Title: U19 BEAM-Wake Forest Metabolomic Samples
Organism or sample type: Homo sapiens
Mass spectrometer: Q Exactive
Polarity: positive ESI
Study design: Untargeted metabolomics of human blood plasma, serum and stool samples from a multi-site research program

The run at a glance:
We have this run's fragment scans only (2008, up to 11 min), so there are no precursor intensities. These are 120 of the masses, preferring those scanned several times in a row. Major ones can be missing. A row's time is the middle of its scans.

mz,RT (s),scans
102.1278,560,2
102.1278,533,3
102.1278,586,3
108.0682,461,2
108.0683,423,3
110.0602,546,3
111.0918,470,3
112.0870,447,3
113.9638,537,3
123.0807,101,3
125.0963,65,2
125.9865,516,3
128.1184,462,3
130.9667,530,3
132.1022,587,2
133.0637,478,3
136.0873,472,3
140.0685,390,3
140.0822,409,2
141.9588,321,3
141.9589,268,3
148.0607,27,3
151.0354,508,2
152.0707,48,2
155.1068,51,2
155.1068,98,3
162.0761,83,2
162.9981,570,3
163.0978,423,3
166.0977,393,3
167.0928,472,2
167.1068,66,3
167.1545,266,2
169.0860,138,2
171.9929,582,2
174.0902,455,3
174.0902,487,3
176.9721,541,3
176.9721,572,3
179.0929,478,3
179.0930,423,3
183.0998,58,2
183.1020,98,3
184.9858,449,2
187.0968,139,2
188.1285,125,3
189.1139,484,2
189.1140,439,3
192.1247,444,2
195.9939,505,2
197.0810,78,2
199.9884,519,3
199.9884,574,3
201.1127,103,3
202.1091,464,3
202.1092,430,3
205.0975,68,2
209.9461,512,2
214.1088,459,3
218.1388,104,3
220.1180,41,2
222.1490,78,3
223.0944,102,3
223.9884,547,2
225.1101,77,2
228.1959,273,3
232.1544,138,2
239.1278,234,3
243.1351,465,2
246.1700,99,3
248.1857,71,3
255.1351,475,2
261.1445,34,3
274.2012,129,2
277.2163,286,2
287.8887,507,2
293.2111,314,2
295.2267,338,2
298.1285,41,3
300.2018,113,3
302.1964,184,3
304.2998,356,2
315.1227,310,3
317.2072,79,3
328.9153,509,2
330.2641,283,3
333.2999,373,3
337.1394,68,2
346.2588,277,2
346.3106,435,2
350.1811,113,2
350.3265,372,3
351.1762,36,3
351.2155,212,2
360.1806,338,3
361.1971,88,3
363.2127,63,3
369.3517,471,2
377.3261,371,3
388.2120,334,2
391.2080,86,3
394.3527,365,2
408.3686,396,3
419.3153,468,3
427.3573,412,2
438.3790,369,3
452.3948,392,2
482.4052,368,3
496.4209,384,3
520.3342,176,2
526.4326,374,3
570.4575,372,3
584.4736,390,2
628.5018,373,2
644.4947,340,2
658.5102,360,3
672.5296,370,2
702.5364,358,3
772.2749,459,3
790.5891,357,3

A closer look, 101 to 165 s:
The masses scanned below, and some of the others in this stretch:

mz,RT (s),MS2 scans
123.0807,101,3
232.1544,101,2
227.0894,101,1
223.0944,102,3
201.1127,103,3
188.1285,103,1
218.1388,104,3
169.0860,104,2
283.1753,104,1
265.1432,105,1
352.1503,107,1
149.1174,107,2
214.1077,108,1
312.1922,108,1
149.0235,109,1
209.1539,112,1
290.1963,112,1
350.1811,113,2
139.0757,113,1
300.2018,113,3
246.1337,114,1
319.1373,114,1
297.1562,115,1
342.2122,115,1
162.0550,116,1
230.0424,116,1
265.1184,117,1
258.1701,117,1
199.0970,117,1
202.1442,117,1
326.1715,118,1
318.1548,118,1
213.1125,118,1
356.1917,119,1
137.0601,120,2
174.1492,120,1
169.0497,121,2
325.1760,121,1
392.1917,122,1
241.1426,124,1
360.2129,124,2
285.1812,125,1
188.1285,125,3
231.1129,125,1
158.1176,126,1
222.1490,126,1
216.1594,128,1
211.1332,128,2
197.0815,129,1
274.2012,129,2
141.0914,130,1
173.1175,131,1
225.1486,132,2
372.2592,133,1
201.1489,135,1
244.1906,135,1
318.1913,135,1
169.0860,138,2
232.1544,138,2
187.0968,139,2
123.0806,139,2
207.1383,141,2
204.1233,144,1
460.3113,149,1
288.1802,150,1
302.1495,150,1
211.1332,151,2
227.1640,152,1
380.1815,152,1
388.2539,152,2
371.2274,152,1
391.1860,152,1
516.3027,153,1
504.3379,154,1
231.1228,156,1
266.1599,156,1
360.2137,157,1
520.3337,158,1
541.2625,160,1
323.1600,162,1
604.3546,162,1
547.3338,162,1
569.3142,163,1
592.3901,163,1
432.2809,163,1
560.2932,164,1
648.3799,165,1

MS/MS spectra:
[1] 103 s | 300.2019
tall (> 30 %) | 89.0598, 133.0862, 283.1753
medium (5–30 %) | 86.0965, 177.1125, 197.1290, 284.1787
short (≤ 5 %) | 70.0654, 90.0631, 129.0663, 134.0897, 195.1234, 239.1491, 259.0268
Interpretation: [M+NH4]+ of C12H26O7; best candidate, uncertain: Hexaethylene glycol, OCCOCCOCCOCCOCCOCCO.
Structure candidates for C12H26O7 [M+NH4]+, most likely first: Hexaethylene glycol, OCCOCCOCCOCCOCCOCCO (69%); none of these (31%)
Peak formulas, by exact mass: 283.1753 C12H27O7+ (NH3 lost); 133.0862 C6H13O3+; 89.0598 C4H9O2+

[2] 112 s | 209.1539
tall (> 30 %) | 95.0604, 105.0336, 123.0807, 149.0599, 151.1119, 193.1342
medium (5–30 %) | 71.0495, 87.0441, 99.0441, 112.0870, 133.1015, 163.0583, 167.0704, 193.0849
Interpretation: Likely formula C13H20O2 ([M+H]+, ion C13H21O2+).

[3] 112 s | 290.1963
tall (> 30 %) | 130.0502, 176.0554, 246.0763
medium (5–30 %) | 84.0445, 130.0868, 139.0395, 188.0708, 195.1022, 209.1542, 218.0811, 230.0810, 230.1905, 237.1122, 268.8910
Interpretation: Best ion formula, uncertain: C14H28NO5+.
Peak formulas, by exact mass: 209.1542 C13H21O2+; 195.1022 C11H15O3+; 176.0554 C6H10NO5+; 139.0395 C7H7O3+; 130.0868 C6H12NO2+; 130.0502 C5H8NO3+; 84.0445 C4H6NO+

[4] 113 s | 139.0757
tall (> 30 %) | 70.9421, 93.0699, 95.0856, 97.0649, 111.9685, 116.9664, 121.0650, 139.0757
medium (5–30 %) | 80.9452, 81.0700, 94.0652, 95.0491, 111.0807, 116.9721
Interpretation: Composition C8H11O2+; not identified further. A better scan would help confirm this.

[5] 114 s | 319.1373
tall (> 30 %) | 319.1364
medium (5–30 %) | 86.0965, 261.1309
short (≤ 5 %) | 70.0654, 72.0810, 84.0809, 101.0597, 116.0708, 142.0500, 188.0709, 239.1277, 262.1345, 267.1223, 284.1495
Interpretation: Small ions: 142.0500 C6H8NO3+, 116.0708 C5H10NO2+, 101.0597 C5H9O2+, 86.0965 C5H12N+, 84.0809 C5H10N+, 72.0810 C4H10N+, 70.0654 C4H8N+. Commonly read as 86.0965 (leucine or isoleucine immonium), 84.0809 (lysine or pipecolate immonium), 70.0654 (proline immonium), though other structures fit.

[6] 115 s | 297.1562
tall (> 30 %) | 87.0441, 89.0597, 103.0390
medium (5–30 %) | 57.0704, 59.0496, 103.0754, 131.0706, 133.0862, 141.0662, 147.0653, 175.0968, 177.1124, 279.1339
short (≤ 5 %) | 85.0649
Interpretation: Reads as magnesium adduct ion (MgC17H23NO2+).

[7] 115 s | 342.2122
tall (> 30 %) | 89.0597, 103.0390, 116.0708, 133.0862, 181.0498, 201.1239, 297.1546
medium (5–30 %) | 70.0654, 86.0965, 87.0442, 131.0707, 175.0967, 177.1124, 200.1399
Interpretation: Best ion formula, uncertain: C14H32NO8+. A better scan would help confirm this.
Peak formulas, by exact mass: 297.1546 C12H25O8+ (C2H7N lost); 181.0498 C9H9O4+; 177.1124 C8H17O4+; 175.0967 C8H15O4+; 133.0862 C6H13O3+; 131.0707 C6H11O3+; 103.0390 C4H7O3+; 89.0597 C4H9O2+; 87.0442 C4H7O2+

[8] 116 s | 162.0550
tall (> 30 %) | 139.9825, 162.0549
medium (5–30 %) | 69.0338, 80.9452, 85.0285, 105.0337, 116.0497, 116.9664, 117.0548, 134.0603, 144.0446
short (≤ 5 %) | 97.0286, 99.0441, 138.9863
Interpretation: Likely formula C9H7NO2 ([M+H]+, ion C9H8NO2+).

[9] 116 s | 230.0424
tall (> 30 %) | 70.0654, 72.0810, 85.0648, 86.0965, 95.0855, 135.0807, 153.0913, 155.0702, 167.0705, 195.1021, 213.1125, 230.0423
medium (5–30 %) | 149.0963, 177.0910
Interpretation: Best ion formula, uncertain: C10H9NNaO4+. This ion alone may not settle the call. Much of the strong signal is not assigned to this ion.

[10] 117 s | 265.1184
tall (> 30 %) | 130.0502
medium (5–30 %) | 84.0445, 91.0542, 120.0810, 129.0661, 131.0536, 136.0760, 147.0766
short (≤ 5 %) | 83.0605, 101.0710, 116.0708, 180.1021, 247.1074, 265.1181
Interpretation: Putatively Phenylacetylglutamine (C13H16N2O4, [M+H]+): NC(=O)CCC(NC(=O)Cc1ccccc1)C(=O)O.
Peak formulas, by exact mass: 265.1181 C13H17N2O4+ precursor; 247.1074 C13H15N2O3+ (H2O lost); 147.0766 C5H11N2O3+; 136.0760 C8H10NO+; 130.0502 C5H8NO3+; 129.0661 C5H9N2O2+; 101.0710 C4H9N2O+; 91.0542 C7H7+ benzyl/tropylium; 84.0445 C4H6NO+; 83.0605 C4H7N2+

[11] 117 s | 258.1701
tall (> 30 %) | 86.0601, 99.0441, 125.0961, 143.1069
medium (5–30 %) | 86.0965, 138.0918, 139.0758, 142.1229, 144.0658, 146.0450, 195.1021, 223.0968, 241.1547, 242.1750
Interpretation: Composition C13H24NO4+; not identified further.
Peak formulas, by exact mass: 195.1021 C11H15O3+; 143.1069 C8H15O2+; 139.0758 C8H11O2+; 125.0961 C8H13O+; 99.0441 C5H7O2+

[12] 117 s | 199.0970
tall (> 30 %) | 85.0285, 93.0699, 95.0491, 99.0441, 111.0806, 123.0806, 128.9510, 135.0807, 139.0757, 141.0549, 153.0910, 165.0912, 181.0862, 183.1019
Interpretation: C10H15O4+ fits the precursor's mass; [M+H]+ of C10H14O4. Structure not assigned.
Peak formulas, by exact mass: 181.0862 C10H13O3+ (H2O lost); 153.0910 C9H13O2+ (CH2O2 lost); 141.0549 C7H9O3+ (C3H6O lost); 139.0757 C8H11O2+ (C2H4O2 lost); 135.0807 C9H11O+ (CH2O2 + H2O lost); 123.0806 C8H11O+ (C2H4O3 lost); 111.0806 C7H11O+ (C3H4O3 lost); 99.0441 C5H7O2+; 95.0491 C6H7O+; 93.0699 C7H9+; 85.0285 C4H5O2+

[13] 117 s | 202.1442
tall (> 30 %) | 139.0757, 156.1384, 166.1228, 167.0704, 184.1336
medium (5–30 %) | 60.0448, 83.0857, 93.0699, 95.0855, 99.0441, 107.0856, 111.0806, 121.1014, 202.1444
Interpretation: Likely formula C10H19NO3 ([M+H]+, ion C10H20NO3+).
Peak formulas, by exact mass: 202.1444 C10H20NO3+ precursor; 184.1336 C10H18NO2+ (H2O lost); 166.1228 C10H16NO+ (2 H2O lost); 156.1384 C9H18NO+ (CH2O2 lost); 139.0757 C8H11O2+; 121.1014 C9H13+; 111.0806 C7H11O+ (C3H9NO2 lost); 107.0856 C8H11+; 99.0441 C5H7O2+; 95.0855 C7H11+; 93.0699 C7H9+; 83.0857 C6H11+; 60.0448 C2H6NO+

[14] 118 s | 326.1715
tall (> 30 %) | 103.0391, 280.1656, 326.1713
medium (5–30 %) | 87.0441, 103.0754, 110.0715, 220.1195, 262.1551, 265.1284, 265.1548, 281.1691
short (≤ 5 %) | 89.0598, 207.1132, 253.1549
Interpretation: Best ion formula, uncertain: C15H24N3O5+. A better scan would help confirm this.
Peak formulas, by exact mass: 326.1713 C15H24N3O5+ precursor; 280.1656 C14H22N3O3+ (CH2O2 lost); 265.1548 C14H21N2O3+ (CH3NO2 lost); 262.1551 C14H20N3O2+ (CH2O2 + H2O lost); 253.1549 C13H21N2O3+ (C2H3NO2 lost); 207.1132 C11H15N2O2+; 110.0715 C5H8N3+; 103.0754 C5H11O2+; 103.0391 C4H7O3+; 89.0598 C4H9O2+; 87.0441 C4H7O2+

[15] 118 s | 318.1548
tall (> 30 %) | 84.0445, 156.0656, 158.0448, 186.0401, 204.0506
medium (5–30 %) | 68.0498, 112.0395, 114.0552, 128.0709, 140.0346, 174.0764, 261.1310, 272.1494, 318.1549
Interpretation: Likely formula C14H23NO7 ([M+H]+, ion C14H24NO7+). Class: Carboxylic acids and derivatives.
Peak formulas, by exact mass: 318.1549 C14H24NO7+ precursor; 272.1494 C13H22NO5+ (CH2O2 lost); 204.0506 C7H10NO6+; 186.0401 C7H8NO5+; 174.0764 C7H12NO4+; 158.0448 C6H8NO4+; 156.0656 C7H10NO3+; 140.0346 C6H6NO3+; 128.0709 C6H10NO2+; 114.0552 C5H8NO2+; 112.0395 C5H6NO2+; 84.0445 C4H6NO+; 68.0498 C4H6N+

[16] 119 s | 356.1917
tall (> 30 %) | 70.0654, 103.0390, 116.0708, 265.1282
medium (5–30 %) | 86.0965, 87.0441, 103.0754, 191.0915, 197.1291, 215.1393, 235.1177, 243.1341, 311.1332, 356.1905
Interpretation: Precursor loses C2H7N to 311.1332, C3H9NO2 to 265.1282. Formula candidates: C14H30NO9+, score 0.66. If C14H30NO9+: peaks explained: 311.1332 C12H23O9+, 265.1282 C11H21O7+, 235.1177 C10H19O6+, 191.0915 C8H15O5+, 103.0754 C5H11O2+, 103.0390 C4H7O3+, 87.0441 C4H7O2+.

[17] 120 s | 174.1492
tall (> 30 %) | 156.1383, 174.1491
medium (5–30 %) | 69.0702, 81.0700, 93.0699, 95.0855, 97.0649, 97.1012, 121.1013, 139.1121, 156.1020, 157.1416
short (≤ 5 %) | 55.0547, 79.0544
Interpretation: [M+H]+ of C9H19NO2; best candidate, uncertain: 9-aminononanoic acid, NCCCCCCCCC(=O)O.
Structure candidates for C9H19NO2 [M+H]+, most likely first: 9-aminononanoic acid, NCCCCCCCCC(=O)O (67%); none of these (33%)
Peak formulas, by exact mass: 174.1491 C9H20NO2+ precursor; 156.1383 C9H18NO+ (H2O lost); 139.1121 C9H15O+ (H2O + NH3 lost); 121.1013 C9H13+ (2 H2O + NH3 lost); 97.1012 C7H13+ (C2H7NO2 lost); 97.0649 C6H9O+; 95.0855 C7H11+; 93.0699 C7H9+; 81.0700 C6H9+; 69.0702 C5H9+; 55.0547 C4H7+

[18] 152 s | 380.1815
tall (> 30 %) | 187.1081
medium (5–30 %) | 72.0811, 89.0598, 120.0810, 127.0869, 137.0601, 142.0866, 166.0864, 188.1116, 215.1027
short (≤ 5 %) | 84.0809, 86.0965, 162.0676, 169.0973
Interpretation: Tentatively Asp-Val-Phe, CC(C)C(NC(=O)C(N)CC(=O)O)C(=O)NC(Cc1ccccc1)C(=O)O or a related isomer (C18H25N3O6, [M+H]+).
Peak formulas, by exact mass: 215.1027 C9H15N2O4+; 187.1081 C8H15N2O3+; 169.0973 C8H13N2O2+; 166.0864 C9H12NO2+; 142.0866 C7H12NO2+; 137.0601 C8H9O2+; 127.0869 C6H11N2O+; 120.0810 C8H10N+; 89.0598 C4H9O2+; 86.0965 C5H12N+; 84.0809 C5H10N+; 72.0811 C4H10N+

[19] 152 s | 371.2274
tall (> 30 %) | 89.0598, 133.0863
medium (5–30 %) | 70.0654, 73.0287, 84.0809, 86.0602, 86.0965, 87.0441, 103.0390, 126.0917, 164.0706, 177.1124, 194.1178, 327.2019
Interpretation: Small ions: 133.0863 C6H13O3+, 126.0917 C7H12NO+, 103.0390 C4H7O3+, 89.0598 C4H9O2+, 87.0441 C4H7O2+, 86.0965 C5H12N+, 86.0602 C4H8NO+, 84.0809 C5H10N+, 73.0287 C3H5O2+, 70.0654 C4H8N+. Commonly read as 133.0863 (polyethylene glycol unit), 89.0598 (polyethylene glycol unit), though other structures fit.

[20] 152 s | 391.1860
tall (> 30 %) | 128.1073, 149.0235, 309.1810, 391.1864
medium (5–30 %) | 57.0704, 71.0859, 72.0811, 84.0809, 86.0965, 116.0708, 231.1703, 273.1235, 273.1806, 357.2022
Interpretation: Small ions: 128.1073 C7H14NO+, 116.0708 C5H10NO2+, 86.0965 C5H12N+, 84.0809 C5H10N+, 72.0811 C4H10N+, 71.0859 C5H11+, 57.0704 C4H9+. Commonly read as 86.0965 (leucine or isoleucine immonium), though other structures fit. Formula candidates: C20H27N2O6+, score 0.45.

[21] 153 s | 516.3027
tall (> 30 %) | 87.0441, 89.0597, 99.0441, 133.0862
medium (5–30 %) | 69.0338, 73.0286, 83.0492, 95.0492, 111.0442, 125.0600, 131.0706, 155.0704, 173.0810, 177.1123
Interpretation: Best ion formula, uncertain: C22H46NO12+.
Structure candidates for C22H42O12 [M+NH4]+, most likely first: OCCOCCOCCOCCOC1COC2C(OCCOCCOCCOCCO)COC12 (28%); O=C(CCCCC(=O)OCCOCCOCCOCCO)OCCOCCOCCOCCO (6%); OCCOCCOCCOCCOCCOC1COC2C(OCCOCCOCCO)COC12 (in silico) (3%); none of these (63%)
Peak formulas, by exact mass: 177.1123 C8H17O4+; 173.0810 C8H13O4+; 155.0704 C8H11O3+; 133.0862 C6H13O3+; 131.0706 C6H11O3+; 125.0600 C7H9O2+; 111.0442 C6H7O2+; 99.0441 C5H7O2+; 95.0492 C6H7O+; 89.0597 C4H9O2+; 87.0441 C4H7O2+; 83.0492 C5H7O+; 73.0286 C3H5O2+; 69.0338 C4H5O+

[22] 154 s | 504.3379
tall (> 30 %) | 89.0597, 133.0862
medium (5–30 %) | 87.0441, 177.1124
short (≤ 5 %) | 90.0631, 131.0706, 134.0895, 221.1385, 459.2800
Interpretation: [M+NH4]+ of C22H46O11; best candidate, uncertain: CCOCCOCCOCCOCCOCCOCCOCCOCCOCCOCCO.
Structure candidates for C22H46O11 [M+NH4]+, most likely first: CCOCCOCCOCCOCCOCCOCCOCCOCCOCCOCCO (64%); OCCOCCOCCOCCOCCCCOCCOCCOCCOCCOCCO (3%); none of these (33%)
Peak formulas, by exact mass: 459.2800 C20H43O11+ (C2H7N lost); 177.1124 C8H17O4+; 133.0862 C6H13O3+; 89.0597 C4H9O2+; 87.0441 C4H7O2+

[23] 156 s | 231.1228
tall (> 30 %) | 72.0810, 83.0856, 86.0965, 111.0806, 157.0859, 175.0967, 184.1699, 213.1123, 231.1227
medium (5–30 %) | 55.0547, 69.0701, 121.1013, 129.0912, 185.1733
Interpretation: Precursor loses H2O to 213.1123, C6H10O5 to 69.0701. Small ions: 157.0859 C8H13O3+, 129.0912 C7H13O2+, 121.1013 C9H13+, 111.0806 C7H11O+, 86.0965 C5H12N+, 83.0856 C6H11+, 72.0810 C4H10N+, 69.0701 C5H9+, 55.0547 C4H7+. Commonly read as 86.0965 (leucine or isoleucine immonium), though other structures fit.

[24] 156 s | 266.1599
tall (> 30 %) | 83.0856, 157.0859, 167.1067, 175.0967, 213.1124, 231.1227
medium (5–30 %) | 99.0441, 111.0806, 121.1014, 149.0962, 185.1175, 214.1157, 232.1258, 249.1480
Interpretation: A weak lead: MG 8:1;O2, C11H20O6, [M+NH4]+.
Peak formulas, by exact mass: 231.1227 C11H19O5+ (H2O + NH3 lost); 213.1124 C11H17O4+ (2 H2O + NH3 lost); 185.1175 C10H17O3+; 175.0967 C8H15O4+ (C3H9NO2 lost); 167.1067 C10H15O2+; 157.0859 C8H13O3+; 149.0962 C10H13O+; 121.1014 C9H13+; 111.0806 C7H11O+; 99.0441 C5H7O2+; 83.0856 C6H11+

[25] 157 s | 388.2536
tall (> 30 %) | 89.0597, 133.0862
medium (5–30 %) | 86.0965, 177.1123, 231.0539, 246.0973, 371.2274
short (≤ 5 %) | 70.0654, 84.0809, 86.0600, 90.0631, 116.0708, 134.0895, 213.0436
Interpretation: [M+NH4]+ of C16H34O9, probably Octaethylene glycol, OCCOCCOCCOCCOCCOCCOCCOCCO. Class: Organooxygen compounds.
Structure candidates for C16H34O9 [M+NH4]+, most likely first: Octaethylene glycol, OCCOCCOCCOCCOCCOCCOCCOCCO (86%); none of these (14%)
Peak formulas, by exact mass: 371.2274 C16H35O9+ (NH3 lost); 177.1123 C8H17O4+; 133.0862 C6H13O3+; 89.0597 C4H9O2+

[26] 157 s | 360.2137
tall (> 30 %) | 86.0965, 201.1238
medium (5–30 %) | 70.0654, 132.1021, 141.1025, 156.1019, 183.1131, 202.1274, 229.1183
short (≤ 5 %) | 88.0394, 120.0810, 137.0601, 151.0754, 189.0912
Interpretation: Likely formula C16H29N3O6 ([M+H]+, ion C16H30N3O6+).
Structure candidates for C16H29N3O6 [M+H]+, most likely first: Asp-Ile-Ile, CCC(C)C(NC(=O)C(NC(=O)C(N)CC(=O)O)C(C)CC)C(=O)O (11%); Asp-Leu-Ile, CCC(C)C(NC(=O)C(CC(C)C)NC(=O)C(N)CC(=O)O)C(=O)O (8%); Asp-Leu-Leu, CC(C)CC(NC(=O)C(CC(C)C)NC(=O)C(N)CC(=O)O)C(=O)O (7%); Asp-Ile-Leu, CCC(C)C(NC(=O)C(N)CC(=O)O)C(=O)NC(CC(C)C)C(=O)O (7%); none of these (67%)
Peak formulas, by exact mass: 229.1183 C10H17N2O4+; 201.1238 C9H17N2O3+; 183.1131 C9H15N2O2+; 156.1019 C8H14NO2+; 141.1025 C7H13N2O+; 132.1021 C6H14NO2+; 86.0965 C5H12N+; 70.0654 C4H8N+

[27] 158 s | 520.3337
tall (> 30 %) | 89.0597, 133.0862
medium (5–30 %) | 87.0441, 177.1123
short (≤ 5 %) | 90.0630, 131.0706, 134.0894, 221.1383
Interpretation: undecaethylene glycol, C22H46O12, [M+NH4]+, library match (level 2). SMILES OCCOCCOCCOCCOCCOCCOCCOCCOCCOCCOCCO.
Peak formulas, by exact mass: 221.1383 C10H21O5+; 177.1123 C8H17O4+; 133.0862 C6H13O3+; 131.0706 C6H11O3+; 89.0597 C4H9O2+; 87.0441 C4H7O2+

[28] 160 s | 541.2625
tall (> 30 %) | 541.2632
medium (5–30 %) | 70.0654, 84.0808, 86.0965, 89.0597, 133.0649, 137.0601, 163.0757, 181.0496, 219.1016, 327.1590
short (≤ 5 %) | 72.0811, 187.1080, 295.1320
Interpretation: Elutes with scan 27, and together they fit one molecule, C22H46O12, as [M+NH4]+ there and [M+K]+ here. Without that clue: Small ions: 137.0601 C8H9O2+, 89.0597 C4H9O2+, 86.0965 C5H12N+, 84.0808 C5H10N+, 72.0811 C4H10N+, 70.0654 C4H8N+. Commonly read as 89.0597 (polyethylene glycol unit), 86.0965 (leucine or isoleucine immonium), 84.0808 (lysine or pipecolate immonium), though other structures fit.

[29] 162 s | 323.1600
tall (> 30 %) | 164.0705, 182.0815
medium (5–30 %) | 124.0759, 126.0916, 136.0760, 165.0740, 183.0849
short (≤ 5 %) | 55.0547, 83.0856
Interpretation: Best ion formula, uncertain: C16H23N2O5+.
Peak formulas, by exact mass: 182.0815 C9H12NO3+; 164.0705 C9H10NO2+; 136.0760 C8H10NO+; 126.0916 C7H12NO+; 124.0759 C7H10NO+

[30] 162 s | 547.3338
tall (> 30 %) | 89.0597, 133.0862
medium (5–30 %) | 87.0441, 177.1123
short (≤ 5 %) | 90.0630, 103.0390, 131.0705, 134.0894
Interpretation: [M+H]+ of C24H50O13, probably dodecaethylene glycol, OCCOCCOCCOCCOCCOCCOCCOCCOCCOCCOCCOCCO.
Structure candidates for C24H50O13 [M+H]+, most likely first: dodecaethylene glycol, OCCOCCOCCOCCOCCOCCOCCOCCOCCOCCOCCOCCO (84%); none of these (16%)
Peak formulas, by exact mass: 177.1123 C8H17O4+; 133.0862 C6H13O3+; 103.0390 C4H7O3+; 89.0597 C4H9O2+; 87.0441 C4H7O2+

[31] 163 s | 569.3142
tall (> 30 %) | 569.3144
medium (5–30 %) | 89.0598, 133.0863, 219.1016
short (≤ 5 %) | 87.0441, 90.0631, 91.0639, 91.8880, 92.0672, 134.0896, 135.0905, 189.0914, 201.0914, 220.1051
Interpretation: Comes out with scan 30, and the two masses fit one molecule, C24H50O13, as [M+H]+ there and [M+Na]+ here. [M+Na]+ of C24H50O13; best candidate, uncertain: dodecaethylene glycol, OCCOCCOCCOCCOCCOCCOCCOCCOCCOCCOCCOCCO. This ion alone may not settle the call.
Peak formulas, by exact mass: 569.3144 C24H50NaO13+ precursor; 219.1016 C13H15O3+; 201.0914 C13H13O2+; 189.0914 C12H13O2+; 133.0863 C6H13O3+; 89.0598 C4H9O2+; 87.0441 C4H7O2+

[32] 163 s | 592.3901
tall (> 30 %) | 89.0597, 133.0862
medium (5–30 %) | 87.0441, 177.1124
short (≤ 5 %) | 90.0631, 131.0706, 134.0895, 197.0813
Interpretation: Likely formula C26H54O13 ([M+NH4]+, ion C26H58NO13+). Class: Organooxygen compounds.
Structure candidates for C26H54O13 [M+NH4]+, most likely first: CCOCCOCCOCCOCCOCCOCCOCCOCCOCCOCCOCCOCCO (43%); OCCOCCOCCOCCOCCOCCCCOCCOCCOCCOCCOCCOCCO (5%); none of these (52%)
Peak formulas, by exact mass: 177.1124 C8H17O4+; 133.0862 C6H13O3+; 89.0597 C4H9O2+; 87.0441 C4H7O2+

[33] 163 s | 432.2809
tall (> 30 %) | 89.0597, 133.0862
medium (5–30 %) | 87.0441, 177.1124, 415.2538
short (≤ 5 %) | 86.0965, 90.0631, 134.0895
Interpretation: [M+NH4]+ of C18H38O10, probably Nonaethylene glycol, OCCOCCOCCOCCOCCOCCOCCOCCOCCO.
Structure candidates for C18H38O10 [M+NH4]+, most likely first: Nonaethylene glycol, OCCOCCOCCOCCOCCOCCOCCOCCOCCO (88%); none of these (12%)
Peak formulas, by exact mass: 415.2538 C18H39O10+ (NH3 lost); 177.1124 C8H17O4+; 133.0862 C6H13O3+; 89.0597 C4H9O2+; 87.0441 C4H7O2+

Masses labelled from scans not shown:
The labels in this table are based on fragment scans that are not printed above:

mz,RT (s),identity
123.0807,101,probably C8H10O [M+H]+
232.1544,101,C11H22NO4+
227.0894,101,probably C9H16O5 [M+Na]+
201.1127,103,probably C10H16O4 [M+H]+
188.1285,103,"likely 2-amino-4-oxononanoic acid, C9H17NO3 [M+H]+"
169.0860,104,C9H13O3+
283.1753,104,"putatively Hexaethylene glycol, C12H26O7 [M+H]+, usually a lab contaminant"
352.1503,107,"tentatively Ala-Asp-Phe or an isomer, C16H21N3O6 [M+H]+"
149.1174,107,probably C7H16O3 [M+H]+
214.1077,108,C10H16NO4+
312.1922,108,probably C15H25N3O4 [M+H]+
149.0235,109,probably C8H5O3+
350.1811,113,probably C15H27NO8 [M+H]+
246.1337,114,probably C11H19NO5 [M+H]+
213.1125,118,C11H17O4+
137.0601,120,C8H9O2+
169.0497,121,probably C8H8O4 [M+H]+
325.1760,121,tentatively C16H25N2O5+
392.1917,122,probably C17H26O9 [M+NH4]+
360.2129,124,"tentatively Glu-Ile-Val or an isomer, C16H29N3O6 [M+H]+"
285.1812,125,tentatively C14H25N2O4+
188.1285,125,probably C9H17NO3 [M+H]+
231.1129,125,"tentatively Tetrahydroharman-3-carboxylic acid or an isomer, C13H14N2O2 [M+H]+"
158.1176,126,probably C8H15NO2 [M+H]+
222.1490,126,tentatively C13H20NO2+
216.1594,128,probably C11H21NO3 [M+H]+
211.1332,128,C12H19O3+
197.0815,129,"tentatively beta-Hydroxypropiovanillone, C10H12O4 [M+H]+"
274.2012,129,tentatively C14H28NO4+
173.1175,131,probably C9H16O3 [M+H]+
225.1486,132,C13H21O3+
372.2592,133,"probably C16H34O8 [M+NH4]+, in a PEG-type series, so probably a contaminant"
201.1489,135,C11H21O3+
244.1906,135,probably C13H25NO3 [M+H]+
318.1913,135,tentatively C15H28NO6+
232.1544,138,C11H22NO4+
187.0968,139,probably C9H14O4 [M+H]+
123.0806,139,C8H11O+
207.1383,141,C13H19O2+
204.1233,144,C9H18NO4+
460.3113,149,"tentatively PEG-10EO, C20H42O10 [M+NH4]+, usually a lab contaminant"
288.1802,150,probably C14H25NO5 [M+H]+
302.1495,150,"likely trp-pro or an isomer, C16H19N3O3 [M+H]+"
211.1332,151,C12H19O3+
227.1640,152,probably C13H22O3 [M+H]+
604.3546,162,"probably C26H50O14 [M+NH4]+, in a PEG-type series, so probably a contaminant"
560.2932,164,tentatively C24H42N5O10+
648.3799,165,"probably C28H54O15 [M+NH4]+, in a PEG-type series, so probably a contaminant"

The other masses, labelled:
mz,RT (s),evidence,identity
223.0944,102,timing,probably [M+Na]+ of the molecule that gives 201.1127 (C10H16O4)
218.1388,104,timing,probably [M+NH4]+ of the molecule that gives 201.1127 (C10H16O4)
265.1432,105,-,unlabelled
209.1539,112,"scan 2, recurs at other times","probably C13H20O2 [M+H]+ (perhaps background, or a peak's tail)"
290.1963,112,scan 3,tentatively C14H28NO5+
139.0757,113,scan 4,probably C8H11O2+
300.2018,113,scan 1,"tentatively Hexaethylene glycol, C12H26O7 [M+NH4]+, usually a lab contaminant"
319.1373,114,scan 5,unlabelled
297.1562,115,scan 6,probably a magnesium adduct ion
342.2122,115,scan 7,tentatively C14H32NO8+
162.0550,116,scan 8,probably C9H7NO2 [M+H]+
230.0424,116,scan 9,tentatively C10H9NNaO4+ (the spectrum may be mixed)
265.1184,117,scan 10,"putatively Phenylacetylglutamine, C13H16N2O4 [M+H]+"
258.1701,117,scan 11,C13H24NO4+
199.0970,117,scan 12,probably C10H14O4 [M+H]+
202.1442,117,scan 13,probably C10H19NO3 [M+H]+
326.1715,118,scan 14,tentatively C15H24N3O5+
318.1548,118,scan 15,probably C14H23NO7 [M+H]+
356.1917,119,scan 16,unlabelled
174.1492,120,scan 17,"tentatively 9-aminononanoic acid, C9H19NO2 [M+H]+"
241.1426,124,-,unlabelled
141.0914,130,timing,probably [M+H-NH3]+ of the molecule that gives 158.1176 (C8H15NO2)
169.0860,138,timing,probably [M+H-H2O]+ of the molecule that gives 187.0968 (C9H14O4)
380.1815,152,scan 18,"tentatively Asp-Val-Phe or an isomer, C18H25N3O6 [M+H]+"
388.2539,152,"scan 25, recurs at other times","likely Octaethylene glycol, C16H34O9 [M+NH4]+, usually a lab contaminant (perhaps background, or a peak's tail)"
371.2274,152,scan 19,unlabelled
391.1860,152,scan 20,unlabelled
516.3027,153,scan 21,"tentatively C22H46NO12+, in a PEG-type series, so probably a contaminant"
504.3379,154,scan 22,"tentatively CCOCCOCCOCCOCCOCCOCCOCCOCCOCCOCCO, C22H46O11 [M+NH4]+, usually a lab contaminant"
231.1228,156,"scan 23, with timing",probably [M+H-H2O]+ of the molecule that gives 266.1599 (tentatively MG 8:1;O2)
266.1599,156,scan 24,"tentatively MG 8:1;O2, C11H20O6 [M+NH4]+"
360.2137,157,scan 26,probably C16H29N3O6 [M+H]+
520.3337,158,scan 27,"putatively undecaethylene glycol, C22H46O12 [M+NH4]+, usually a lab contaminant"
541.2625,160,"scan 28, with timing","probably [M+K]+ of the molecule that gives 520.3337 (putatively undecaethylene glycol), usually a lab contaminant"
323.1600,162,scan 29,tentatively C16H23N2O5+
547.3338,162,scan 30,"likely dodecaethylene glycol, C24H50O13 [M+H]+, usually a lab contaminant"
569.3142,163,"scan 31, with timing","probably [M+Na]+ of the molecule that gives 547.3338 (likely dodecaethylene glycol), usually a lab contaminant"
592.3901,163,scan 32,"probably C26H54O13 [M+NH4]+, in a PEG-type series, so probably a contaminant"
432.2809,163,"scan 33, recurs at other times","likely Nonaethylene glycol, C18H38O10 [M+NH4]+, usually a lab contaminant (perhaps background, or a peak's tail)"

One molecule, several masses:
- At 103 s, 3 masses probably come from one molecule, C10H16O4: 201.1127 [M+H]+, 223.0944 [M+Na]+ and 218.1388 [M+NH4]+.
- At 126 s, 2 masses probably come from one molecule, C8H15NO2: 158.1176 [M+H]+ and 141.0914 [M+H-NH3]+.
- At 139 s, 2 masses probably come from one molecule, C9H14O4: 187.0968 [M+H]+ and 169.0860 [M+H-H2O]+.
- At 156 s, 2 masses probably come from one molecule, tentatively MG 8:1;O2 (C11H20O6): 266.1599 [M+NH4]+ and 231.1228 [M+H-H2O]+.
- At 158 s, 2 masses probably come from one molecule, putatively undecaethylene glycol (C22H46O12), usually a lab contaminant: 520.3337 [M+NH4]+ and 541.2625 [M+K]+.
- At 162 s, 2 masses probably come from one molecule, likely dodecaethylene glycol (C24H50O13), usually a lab contaminant: 547.3338 [M+H]+ and 569.3142 [M+Na]+.